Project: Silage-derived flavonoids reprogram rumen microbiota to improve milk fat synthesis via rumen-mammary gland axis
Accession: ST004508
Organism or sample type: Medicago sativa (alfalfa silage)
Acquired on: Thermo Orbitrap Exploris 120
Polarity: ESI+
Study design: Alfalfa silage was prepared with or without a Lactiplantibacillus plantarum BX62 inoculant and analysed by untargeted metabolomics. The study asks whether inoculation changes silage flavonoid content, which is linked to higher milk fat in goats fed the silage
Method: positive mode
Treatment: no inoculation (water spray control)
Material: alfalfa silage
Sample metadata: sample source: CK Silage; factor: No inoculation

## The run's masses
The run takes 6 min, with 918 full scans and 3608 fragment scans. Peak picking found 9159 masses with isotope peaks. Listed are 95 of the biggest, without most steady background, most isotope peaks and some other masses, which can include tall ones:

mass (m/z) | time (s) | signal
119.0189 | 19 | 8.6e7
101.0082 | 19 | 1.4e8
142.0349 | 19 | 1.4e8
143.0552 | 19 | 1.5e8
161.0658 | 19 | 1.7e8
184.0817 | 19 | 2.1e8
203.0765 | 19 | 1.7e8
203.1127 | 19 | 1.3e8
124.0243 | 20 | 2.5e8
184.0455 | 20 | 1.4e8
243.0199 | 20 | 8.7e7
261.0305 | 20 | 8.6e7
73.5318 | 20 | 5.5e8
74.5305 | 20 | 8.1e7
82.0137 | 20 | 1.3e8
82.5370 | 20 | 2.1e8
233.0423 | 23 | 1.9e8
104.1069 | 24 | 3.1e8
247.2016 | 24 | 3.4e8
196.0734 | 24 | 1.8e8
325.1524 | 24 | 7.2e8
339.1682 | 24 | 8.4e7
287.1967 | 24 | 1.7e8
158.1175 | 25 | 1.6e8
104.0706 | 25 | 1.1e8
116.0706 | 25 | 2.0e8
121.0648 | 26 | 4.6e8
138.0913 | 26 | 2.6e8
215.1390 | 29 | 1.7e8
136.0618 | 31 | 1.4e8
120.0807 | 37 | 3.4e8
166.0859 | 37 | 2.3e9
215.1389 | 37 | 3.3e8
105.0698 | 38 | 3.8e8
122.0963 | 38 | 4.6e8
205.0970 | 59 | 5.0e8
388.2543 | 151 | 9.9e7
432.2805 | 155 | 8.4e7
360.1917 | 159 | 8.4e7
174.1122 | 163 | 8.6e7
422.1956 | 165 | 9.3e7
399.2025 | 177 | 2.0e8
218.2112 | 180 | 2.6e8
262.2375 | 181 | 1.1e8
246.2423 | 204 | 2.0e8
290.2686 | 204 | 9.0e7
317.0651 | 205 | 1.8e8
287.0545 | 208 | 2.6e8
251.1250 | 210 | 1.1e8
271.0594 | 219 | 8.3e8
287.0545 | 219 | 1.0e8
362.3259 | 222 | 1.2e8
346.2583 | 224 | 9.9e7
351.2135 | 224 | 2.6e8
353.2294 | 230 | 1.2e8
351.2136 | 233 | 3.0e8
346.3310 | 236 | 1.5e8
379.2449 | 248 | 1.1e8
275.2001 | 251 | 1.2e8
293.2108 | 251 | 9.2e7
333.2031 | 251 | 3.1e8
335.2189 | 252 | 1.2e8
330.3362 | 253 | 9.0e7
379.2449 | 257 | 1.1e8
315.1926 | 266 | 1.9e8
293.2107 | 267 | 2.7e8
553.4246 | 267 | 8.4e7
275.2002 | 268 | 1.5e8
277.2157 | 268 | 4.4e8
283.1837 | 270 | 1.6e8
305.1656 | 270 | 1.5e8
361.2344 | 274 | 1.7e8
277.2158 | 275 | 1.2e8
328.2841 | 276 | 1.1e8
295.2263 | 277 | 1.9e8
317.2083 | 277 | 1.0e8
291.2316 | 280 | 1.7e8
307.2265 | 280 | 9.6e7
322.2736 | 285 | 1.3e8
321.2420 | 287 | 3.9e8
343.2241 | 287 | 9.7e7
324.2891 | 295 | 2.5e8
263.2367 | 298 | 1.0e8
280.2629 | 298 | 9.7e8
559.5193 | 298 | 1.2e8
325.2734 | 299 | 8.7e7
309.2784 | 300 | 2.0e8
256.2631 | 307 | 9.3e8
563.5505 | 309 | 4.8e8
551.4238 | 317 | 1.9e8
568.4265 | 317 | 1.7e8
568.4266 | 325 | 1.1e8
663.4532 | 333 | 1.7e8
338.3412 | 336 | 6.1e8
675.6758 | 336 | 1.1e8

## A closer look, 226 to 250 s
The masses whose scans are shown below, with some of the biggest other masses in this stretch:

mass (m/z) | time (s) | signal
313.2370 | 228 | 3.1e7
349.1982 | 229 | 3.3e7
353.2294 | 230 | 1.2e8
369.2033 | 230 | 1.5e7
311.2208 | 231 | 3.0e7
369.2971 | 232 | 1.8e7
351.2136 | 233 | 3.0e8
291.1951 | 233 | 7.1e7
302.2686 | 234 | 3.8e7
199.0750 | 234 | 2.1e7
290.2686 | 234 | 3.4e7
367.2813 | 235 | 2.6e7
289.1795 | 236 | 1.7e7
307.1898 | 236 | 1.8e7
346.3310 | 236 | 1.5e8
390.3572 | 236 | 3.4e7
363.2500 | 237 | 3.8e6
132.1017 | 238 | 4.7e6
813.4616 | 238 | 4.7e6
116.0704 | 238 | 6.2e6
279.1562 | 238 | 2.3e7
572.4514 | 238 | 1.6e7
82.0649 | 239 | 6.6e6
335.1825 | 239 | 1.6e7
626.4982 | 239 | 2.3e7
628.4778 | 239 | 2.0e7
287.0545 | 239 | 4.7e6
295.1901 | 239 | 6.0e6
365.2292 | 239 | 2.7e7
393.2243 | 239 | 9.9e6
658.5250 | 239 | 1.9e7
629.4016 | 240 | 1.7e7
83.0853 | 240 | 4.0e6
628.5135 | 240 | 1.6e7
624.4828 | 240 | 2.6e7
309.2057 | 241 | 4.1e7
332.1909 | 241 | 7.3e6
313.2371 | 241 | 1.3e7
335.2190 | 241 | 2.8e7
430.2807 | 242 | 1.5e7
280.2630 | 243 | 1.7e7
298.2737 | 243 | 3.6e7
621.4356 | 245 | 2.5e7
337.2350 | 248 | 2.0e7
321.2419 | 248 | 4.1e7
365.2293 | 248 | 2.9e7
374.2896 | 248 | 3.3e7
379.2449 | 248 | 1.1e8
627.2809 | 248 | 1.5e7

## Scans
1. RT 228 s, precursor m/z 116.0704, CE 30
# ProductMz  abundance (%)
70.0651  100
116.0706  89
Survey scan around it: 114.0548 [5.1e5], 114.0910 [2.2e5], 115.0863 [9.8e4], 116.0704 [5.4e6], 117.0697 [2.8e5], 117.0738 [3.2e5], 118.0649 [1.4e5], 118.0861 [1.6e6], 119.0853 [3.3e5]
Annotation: Proline, O=C(O)C1CCCN1; C5H9NO2, [M+H]+. No standard was run. Class: Carboxylic acids and derivatives.
Structure candidates for C5H9NO2 [M+H]+, most likely first:
  Proline, O=C(O)C1CCCN1 (0.92)
  none of these (0.08)

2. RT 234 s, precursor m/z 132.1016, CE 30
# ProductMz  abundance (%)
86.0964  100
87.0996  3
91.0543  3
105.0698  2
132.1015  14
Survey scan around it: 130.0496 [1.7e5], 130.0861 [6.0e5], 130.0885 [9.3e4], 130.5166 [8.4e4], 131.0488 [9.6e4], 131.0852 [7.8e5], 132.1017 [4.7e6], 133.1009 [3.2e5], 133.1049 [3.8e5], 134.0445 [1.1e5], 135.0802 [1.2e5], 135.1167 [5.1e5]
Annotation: The ion is C6H14NO2+. Class: Carboxylic acids and derivatives. Possibly formed in the source.

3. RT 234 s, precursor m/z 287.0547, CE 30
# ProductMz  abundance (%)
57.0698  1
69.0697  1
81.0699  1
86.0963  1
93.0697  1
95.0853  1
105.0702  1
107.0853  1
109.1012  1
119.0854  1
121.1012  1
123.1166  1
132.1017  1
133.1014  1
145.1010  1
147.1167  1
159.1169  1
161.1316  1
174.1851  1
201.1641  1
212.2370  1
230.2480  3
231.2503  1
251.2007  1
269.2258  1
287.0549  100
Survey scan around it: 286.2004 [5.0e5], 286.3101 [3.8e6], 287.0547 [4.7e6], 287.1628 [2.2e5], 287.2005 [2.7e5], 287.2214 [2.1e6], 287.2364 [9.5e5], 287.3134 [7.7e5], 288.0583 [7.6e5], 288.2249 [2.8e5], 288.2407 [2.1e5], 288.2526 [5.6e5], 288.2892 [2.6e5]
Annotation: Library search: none. No confident formula. Fragments with one fitting formula: 105.0702 C8H9+, 86.0963 C5H12N+, 81.0699 C6H9+, 69.0697 C5H9+, 57.0698 C4H9+. The spectrum may be mixed.

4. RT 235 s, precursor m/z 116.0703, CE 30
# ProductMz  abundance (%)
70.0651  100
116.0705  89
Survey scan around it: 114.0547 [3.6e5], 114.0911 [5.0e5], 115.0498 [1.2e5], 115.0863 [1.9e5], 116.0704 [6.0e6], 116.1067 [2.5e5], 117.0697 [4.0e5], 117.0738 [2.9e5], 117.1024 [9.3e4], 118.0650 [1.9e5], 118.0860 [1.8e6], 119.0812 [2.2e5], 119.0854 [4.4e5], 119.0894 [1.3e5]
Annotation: Proline, O=C(O)C1CCCN1; C5H9NO2, [M+H]+. No standard was run.
Structure candidates for C5H9NO2 [M+H]+, most likely first:
  Proline, O=C(O)C1CCCN1 (0.92)
  none of these (0.08)

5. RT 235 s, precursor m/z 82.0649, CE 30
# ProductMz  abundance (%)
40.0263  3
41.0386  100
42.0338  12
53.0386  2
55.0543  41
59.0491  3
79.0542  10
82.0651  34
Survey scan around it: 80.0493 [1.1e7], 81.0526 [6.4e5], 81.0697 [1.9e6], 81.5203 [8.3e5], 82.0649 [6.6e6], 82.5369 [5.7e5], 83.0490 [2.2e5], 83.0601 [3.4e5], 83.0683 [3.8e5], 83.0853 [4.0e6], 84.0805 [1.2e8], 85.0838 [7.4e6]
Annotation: Assigned product ions: 55.0543 C4H7+, 42.0338 C2H4N+, 41.0386 C3H5+. The ion is C5H8N+.

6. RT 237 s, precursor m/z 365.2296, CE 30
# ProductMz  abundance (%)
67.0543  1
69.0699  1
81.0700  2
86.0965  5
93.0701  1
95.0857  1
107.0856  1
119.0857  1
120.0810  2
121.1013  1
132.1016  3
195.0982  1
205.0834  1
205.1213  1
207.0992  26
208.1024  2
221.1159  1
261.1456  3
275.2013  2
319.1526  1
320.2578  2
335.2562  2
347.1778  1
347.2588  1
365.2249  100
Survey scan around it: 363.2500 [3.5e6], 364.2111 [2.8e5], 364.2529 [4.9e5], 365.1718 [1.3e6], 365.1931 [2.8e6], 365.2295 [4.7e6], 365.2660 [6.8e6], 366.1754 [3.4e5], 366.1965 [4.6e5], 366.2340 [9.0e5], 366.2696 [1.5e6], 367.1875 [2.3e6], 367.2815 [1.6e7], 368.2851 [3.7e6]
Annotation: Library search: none. No confident formula. Fragments with one fitting formula: 120.0810 C8H10N+, 86.0965 C5H12N+, 81.0700 C6H9+. The spectrum may be mixed.

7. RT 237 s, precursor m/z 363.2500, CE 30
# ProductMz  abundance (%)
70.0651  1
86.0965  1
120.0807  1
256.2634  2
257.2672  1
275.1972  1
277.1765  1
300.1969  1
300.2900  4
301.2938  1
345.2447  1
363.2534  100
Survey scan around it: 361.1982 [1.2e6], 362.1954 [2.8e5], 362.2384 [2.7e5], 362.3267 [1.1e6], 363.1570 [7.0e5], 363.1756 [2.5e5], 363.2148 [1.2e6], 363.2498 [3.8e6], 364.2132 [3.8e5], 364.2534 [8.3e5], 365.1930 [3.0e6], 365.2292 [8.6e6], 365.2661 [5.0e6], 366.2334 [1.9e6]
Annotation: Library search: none. No confident formula. Fragments with one fitting formula: 120.0807 C8H10N+, 86.0965 C5H12N+, 70.0651 C4H8N+.

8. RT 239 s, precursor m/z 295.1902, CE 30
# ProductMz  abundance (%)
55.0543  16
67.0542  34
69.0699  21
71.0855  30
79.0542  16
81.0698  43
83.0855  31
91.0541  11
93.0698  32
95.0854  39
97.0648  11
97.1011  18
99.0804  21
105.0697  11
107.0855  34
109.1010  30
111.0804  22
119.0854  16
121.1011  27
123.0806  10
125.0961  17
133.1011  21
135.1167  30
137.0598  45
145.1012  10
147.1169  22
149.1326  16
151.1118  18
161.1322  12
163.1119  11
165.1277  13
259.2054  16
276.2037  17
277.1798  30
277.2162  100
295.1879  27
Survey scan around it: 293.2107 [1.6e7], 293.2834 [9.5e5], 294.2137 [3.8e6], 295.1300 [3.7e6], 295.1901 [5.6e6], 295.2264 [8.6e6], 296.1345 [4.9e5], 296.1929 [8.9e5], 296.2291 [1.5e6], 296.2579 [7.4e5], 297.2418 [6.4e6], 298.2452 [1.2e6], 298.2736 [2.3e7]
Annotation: Fragments: 137.0598 C8H9O2+, 107.0855 C8H11+, 95.0854 C7H11+, 93.0698 C7H9+, 81.0698 C6H9+, 67.0542 C5H7+. The ion is C17H27O4+. The spectrum may be mixed.

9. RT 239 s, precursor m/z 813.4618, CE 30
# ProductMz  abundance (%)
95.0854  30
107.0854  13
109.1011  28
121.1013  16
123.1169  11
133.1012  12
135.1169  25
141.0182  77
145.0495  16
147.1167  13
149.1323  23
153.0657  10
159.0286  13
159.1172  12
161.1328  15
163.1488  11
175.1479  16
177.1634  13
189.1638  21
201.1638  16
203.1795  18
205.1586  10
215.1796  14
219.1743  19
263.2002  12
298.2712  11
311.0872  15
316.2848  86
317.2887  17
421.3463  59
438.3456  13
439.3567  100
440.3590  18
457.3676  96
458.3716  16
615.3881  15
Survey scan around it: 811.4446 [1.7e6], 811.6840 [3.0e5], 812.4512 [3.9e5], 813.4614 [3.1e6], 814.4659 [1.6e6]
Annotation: [M+H]+ of C42H68O15; a weak lead is Kudzusaponin SA1, CC1(C)CC2C3=CCC4C5(C)CCC(OC6OC(C(=O)O)C(O)C(O)C6OC6OC(CO)C(O)C(O)C6O)C(C)(CO)C5CCC4(C)C3(C)CCC2(C)C(O)C1O or something close to it.
Structure candidates for C42H68O15 [M+H]+, most likely first:
  Kudzusaponin SA1, CC1(C)CC2C3=CCC4C5(C)CCC(OC6OC(C(=O)O)C(O)C(O)C6OC6OC(CO)C(O)C(O)C6O)C(C)(CO)C5CCC4(C)C3(C)CCC2(C)C(O)C1O (0.16)
  none of these (0.84)

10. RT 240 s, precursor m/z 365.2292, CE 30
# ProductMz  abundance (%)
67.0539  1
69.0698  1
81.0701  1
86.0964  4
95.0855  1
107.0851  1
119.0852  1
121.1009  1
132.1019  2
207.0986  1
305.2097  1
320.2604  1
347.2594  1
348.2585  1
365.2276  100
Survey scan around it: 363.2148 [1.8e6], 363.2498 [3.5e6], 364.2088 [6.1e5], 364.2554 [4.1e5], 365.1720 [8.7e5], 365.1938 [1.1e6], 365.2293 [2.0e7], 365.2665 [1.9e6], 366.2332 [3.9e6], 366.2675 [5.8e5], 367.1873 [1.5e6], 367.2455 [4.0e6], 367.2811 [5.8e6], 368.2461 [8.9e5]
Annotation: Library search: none. No confident formula. Fragments with one fitting formula: 132.1019 C6H14NO2+, 107.0851 C8H11+, 95.0855 C7H11+, 86.0964 C5H12N+, 81.0701 C6H9+.

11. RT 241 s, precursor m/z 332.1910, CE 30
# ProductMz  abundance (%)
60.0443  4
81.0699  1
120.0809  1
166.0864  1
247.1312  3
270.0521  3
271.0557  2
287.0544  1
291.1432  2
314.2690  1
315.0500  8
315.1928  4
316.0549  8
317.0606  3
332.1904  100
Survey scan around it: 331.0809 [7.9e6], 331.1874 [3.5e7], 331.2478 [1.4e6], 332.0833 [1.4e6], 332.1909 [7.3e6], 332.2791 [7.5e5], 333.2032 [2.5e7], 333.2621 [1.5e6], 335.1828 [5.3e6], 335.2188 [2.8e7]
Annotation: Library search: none. No confident formula. Fragments with one fitting formula: 120.0809 C8H10N+, 81.0699 C6H9+, 60.0443 C2H6NO+.

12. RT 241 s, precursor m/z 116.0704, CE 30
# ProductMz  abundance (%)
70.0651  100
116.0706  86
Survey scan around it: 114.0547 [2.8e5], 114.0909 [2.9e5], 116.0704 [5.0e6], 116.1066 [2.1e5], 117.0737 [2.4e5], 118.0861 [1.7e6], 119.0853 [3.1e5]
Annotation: Proline, O=C(O)C1CCCN1; C5H9NO2, [M+H]+. No standard was run. Class: Carboxylic acids and derivatives.
Structure candidates for C5H9NO2 [M+H]+, most likely first:
  Proline, O=C(O)C1CCCN1 (0.92)
  none of these (0.08)

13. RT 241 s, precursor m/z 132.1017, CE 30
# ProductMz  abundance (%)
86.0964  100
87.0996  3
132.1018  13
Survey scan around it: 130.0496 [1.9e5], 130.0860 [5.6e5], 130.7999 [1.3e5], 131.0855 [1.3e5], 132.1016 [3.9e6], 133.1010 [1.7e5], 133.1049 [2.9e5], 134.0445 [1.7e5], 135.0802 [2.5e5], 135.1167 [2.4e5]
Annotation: C6H14NO2+; most likely C6H13NO2 as [M+H]+. No structure assigned. Class: Carboxylic acids and derivatives.
Structure candidates for C6H13NO2 [M+H]+, most likely first:
  Leucine, CC(C)CC(N)C(=O)O (0.28)
  Isoleucine, CCC(C)C(N)C(=O)O (0.08)
  none of these (0.64)

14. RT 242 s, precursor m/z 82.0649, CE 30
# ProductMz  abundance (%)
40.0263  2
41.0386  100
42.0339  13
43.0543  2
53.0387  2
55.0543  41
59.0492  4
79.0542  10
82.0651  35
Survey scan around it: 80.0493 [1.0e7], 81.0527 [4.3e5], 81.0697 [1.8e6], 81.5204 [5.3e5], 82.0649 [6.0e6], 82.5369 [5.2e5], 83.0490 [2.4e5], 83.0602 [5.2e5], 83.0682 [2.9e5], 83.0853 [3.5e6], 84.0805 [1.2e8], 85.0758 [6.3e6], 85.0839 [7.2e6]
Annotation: Fragment formulas: 55.0543 C4H7+, 41.0386 C3H5+. The ion is C5H8N+.

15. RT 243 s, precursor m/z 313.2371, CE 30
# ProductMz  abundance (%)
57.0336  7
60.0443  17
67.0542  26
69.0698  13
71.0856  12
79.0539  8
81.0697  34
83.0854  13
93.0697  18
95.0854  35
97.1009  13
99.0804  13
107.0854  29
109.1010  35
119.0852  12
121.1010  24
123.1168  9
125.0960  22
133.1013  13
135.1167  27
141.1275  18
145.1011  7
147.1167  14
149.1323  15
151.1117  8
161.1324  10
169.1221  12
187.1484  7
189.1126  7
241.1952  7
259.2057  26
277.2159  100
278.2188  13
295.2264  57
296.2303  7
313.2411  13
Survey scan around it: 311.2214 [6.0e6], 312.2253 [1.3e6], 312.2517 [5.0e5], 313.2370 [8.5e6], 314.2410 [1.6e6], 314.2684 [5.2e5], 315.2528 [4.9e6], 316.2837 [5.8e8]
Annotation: Fragment formulas: 295.2264 C18H31O3+, 277.2159 C18H29O2+. The ion is C18H33O4+.

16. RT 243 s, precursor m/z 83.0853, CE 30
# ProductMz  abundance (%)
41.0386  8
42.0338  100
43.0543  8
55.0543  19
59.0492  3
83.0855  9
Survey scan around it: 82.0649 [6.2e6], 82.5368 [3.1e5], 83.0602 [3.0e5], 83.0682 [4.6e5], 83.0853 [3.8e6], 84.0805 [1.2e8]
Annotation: Assigned ions: 55.0543 C4H7+, 43.0543 C3H7+, 41.0386 C3H5+. The ion is C6H11+. Some main peaks are unassigned, so the spectrum may be mixed.

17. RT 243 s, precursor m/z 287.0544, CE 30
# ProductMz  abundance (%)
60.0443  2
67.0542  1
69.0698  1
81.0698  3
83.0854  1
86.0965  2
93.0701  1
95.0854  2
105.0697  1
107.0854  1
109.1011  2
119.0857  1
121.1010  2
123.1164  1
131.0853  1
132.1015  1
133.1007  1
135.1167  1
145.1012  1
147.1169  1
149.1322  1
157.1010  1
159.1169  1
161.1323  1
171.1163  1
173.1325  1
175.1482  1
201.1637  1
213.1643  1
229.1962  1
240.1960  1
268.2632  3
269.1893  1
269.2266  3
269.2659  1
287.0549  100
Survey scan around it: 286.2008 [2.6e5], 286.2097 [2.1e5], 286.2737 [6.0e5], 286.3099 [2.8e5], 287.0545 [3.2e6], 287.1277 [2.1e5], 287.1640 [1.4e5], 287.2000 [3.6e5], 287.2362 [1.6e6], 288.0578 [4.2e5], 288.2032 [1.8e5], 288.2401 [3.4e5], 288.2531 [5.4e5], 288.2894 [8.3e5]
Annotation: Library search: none. No confident formula. Fragments with one fitting formula: 119.0857 C9H11+, 86.0965 C5H12N+, 81.0698 C6H9+, 69.0698 C5H9+, 60.0443 C2H6NO+. The spectrum may be mixed.

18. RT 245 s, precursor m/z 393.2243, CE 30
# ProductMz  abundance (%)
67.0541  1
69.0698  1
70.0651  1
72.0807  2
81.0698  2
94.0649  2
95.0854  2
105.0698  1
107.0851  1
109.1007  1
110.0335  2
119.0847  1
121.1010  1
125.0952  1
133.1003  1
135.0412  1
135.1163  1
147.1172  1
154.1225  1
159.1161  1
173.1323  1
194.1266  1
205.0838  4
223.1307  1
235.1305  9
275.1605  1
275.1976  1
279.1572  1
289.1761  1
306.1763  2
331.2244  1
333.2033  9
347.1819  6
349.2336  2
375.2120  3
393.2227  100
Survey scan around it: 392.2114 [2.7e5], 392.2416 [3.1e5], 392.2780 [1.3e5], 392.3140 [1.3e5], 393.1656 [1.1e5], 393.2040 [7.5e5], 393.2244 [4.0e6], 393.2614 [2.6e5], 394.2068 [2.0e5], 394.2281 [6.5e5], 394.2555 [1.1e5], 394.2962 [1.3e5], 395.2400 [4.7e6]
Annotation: Assigned ions: 347.1819 C18H28NaO5+, 333.2033 C18H30NaO4+, 235.1305 C12H20NaO3+. C20H34NaO6+; most likely C20H34O6 as [M+Na]+. No structure assigned.

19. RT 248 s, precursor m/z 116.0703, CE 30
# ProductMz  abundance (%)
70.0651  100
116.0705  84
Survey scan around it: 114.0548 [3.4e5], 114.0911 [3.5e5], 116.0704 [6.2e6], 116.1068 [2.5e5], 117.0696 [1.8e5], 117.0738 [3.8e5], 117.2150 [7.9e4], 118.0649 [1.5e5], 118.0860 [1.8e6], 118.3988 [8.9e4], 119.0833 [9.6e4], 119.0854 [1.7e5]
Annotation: Proline, O=C(O)C1CCCN1; C5H9NO2, [M+H]+. No standard was run.
Structure candidates for C5H9NO2 [M+H]+, most likely first:
  Proline, O=C(O)C1CCCN1 (0.92)
  none of these (0.08)

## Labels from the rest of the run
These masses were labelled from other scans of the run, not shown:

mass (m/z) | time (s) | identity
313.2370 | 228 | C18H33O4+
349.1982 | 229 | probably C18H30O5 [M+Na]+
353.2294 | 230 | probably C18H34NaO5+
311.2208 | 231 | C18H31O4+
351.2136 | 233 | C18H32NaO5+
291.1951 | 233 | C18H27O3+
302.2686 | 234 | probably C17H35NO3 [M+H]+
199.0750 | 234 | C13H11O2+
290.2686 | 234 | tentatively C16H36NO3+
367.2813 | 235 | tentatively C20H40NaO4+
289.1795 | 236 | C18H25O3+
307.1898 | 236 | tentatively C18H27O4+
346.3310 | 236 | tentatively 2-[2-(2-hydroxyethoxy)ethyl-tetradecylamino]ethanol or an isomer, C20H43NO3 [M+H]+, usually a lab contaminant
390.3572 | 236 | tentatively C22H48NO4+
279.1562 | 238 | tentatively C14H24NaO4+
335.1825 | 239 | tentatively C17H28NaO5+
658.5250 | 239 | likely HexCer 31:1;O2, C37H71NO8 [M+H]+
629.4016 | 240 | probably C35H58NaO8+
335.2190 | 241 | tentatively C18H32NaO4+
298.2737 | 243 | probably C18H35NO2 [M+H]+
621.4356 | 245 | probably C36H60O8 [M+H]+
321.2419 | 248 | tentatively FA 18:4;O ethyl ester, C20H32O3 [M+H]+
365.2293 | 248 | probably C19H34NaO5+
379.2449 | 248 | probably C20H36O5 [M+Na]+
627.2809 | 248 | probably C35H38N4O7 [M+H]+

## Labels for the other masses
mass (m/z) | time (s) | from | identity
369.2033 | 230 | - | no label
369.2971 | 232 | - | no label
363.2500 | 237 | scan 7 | no label
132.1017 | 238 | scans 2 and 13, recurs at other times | probably C6H13NO2 [M+H]+ (perhaps background, or a peak's tail)
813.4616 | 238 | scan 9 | tentatively Kudzusaponin SA1 or an isomer, C42H68O15 [M+H]+
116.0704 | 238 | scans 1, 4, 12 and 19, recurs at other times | Proline, C5H9NO2 [M+H]+ (perhaps background, or a peak's tail)
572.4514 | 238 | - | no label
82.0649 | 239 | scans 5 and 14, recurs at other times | C5H8N+ (perhaps background, or a peak's tail)
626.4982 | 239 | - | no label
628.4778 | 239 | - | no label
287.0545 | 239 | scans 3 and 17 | no label
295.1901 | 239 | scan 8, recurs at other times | C17H27O4+ (the spectrum may be mixed) (perhaps background, or a peak's tail)
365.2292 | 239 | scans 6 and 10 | no label
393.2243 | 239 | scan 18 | probably C20H34O6 [M+Na]+
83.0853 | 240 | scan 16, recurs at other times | probably C6H11+ (the spectrum may be mixed) (perhaps background, or a peak's tail)
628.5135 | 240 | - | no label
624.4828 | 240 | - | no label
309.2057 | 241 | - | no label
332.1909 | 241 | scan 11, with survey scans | probably an isotope peak of 331.1874
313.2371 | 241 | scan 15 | C18H33O4+
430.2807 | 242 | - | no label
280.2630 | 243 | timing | probably [M+H-H2O]+ of the molecule that gives 298.2737 (C18H35NO2)
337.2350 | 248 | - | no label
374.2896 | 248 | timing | probably [M+NH4]+ of the molecule that gives 379.2449 (C20H36O5)

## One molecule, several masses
- At 243 s, 2 masses probably come from one molecule, C18H35NO2: 298.2737 [M+H]+ and 280.2630 [M+H-H2O]+.
- At 248 s, 2 masses probably come from one molecule, C20H36O5: 379.2449 [M+Na]+ and 374.2896 [M+NH4]+.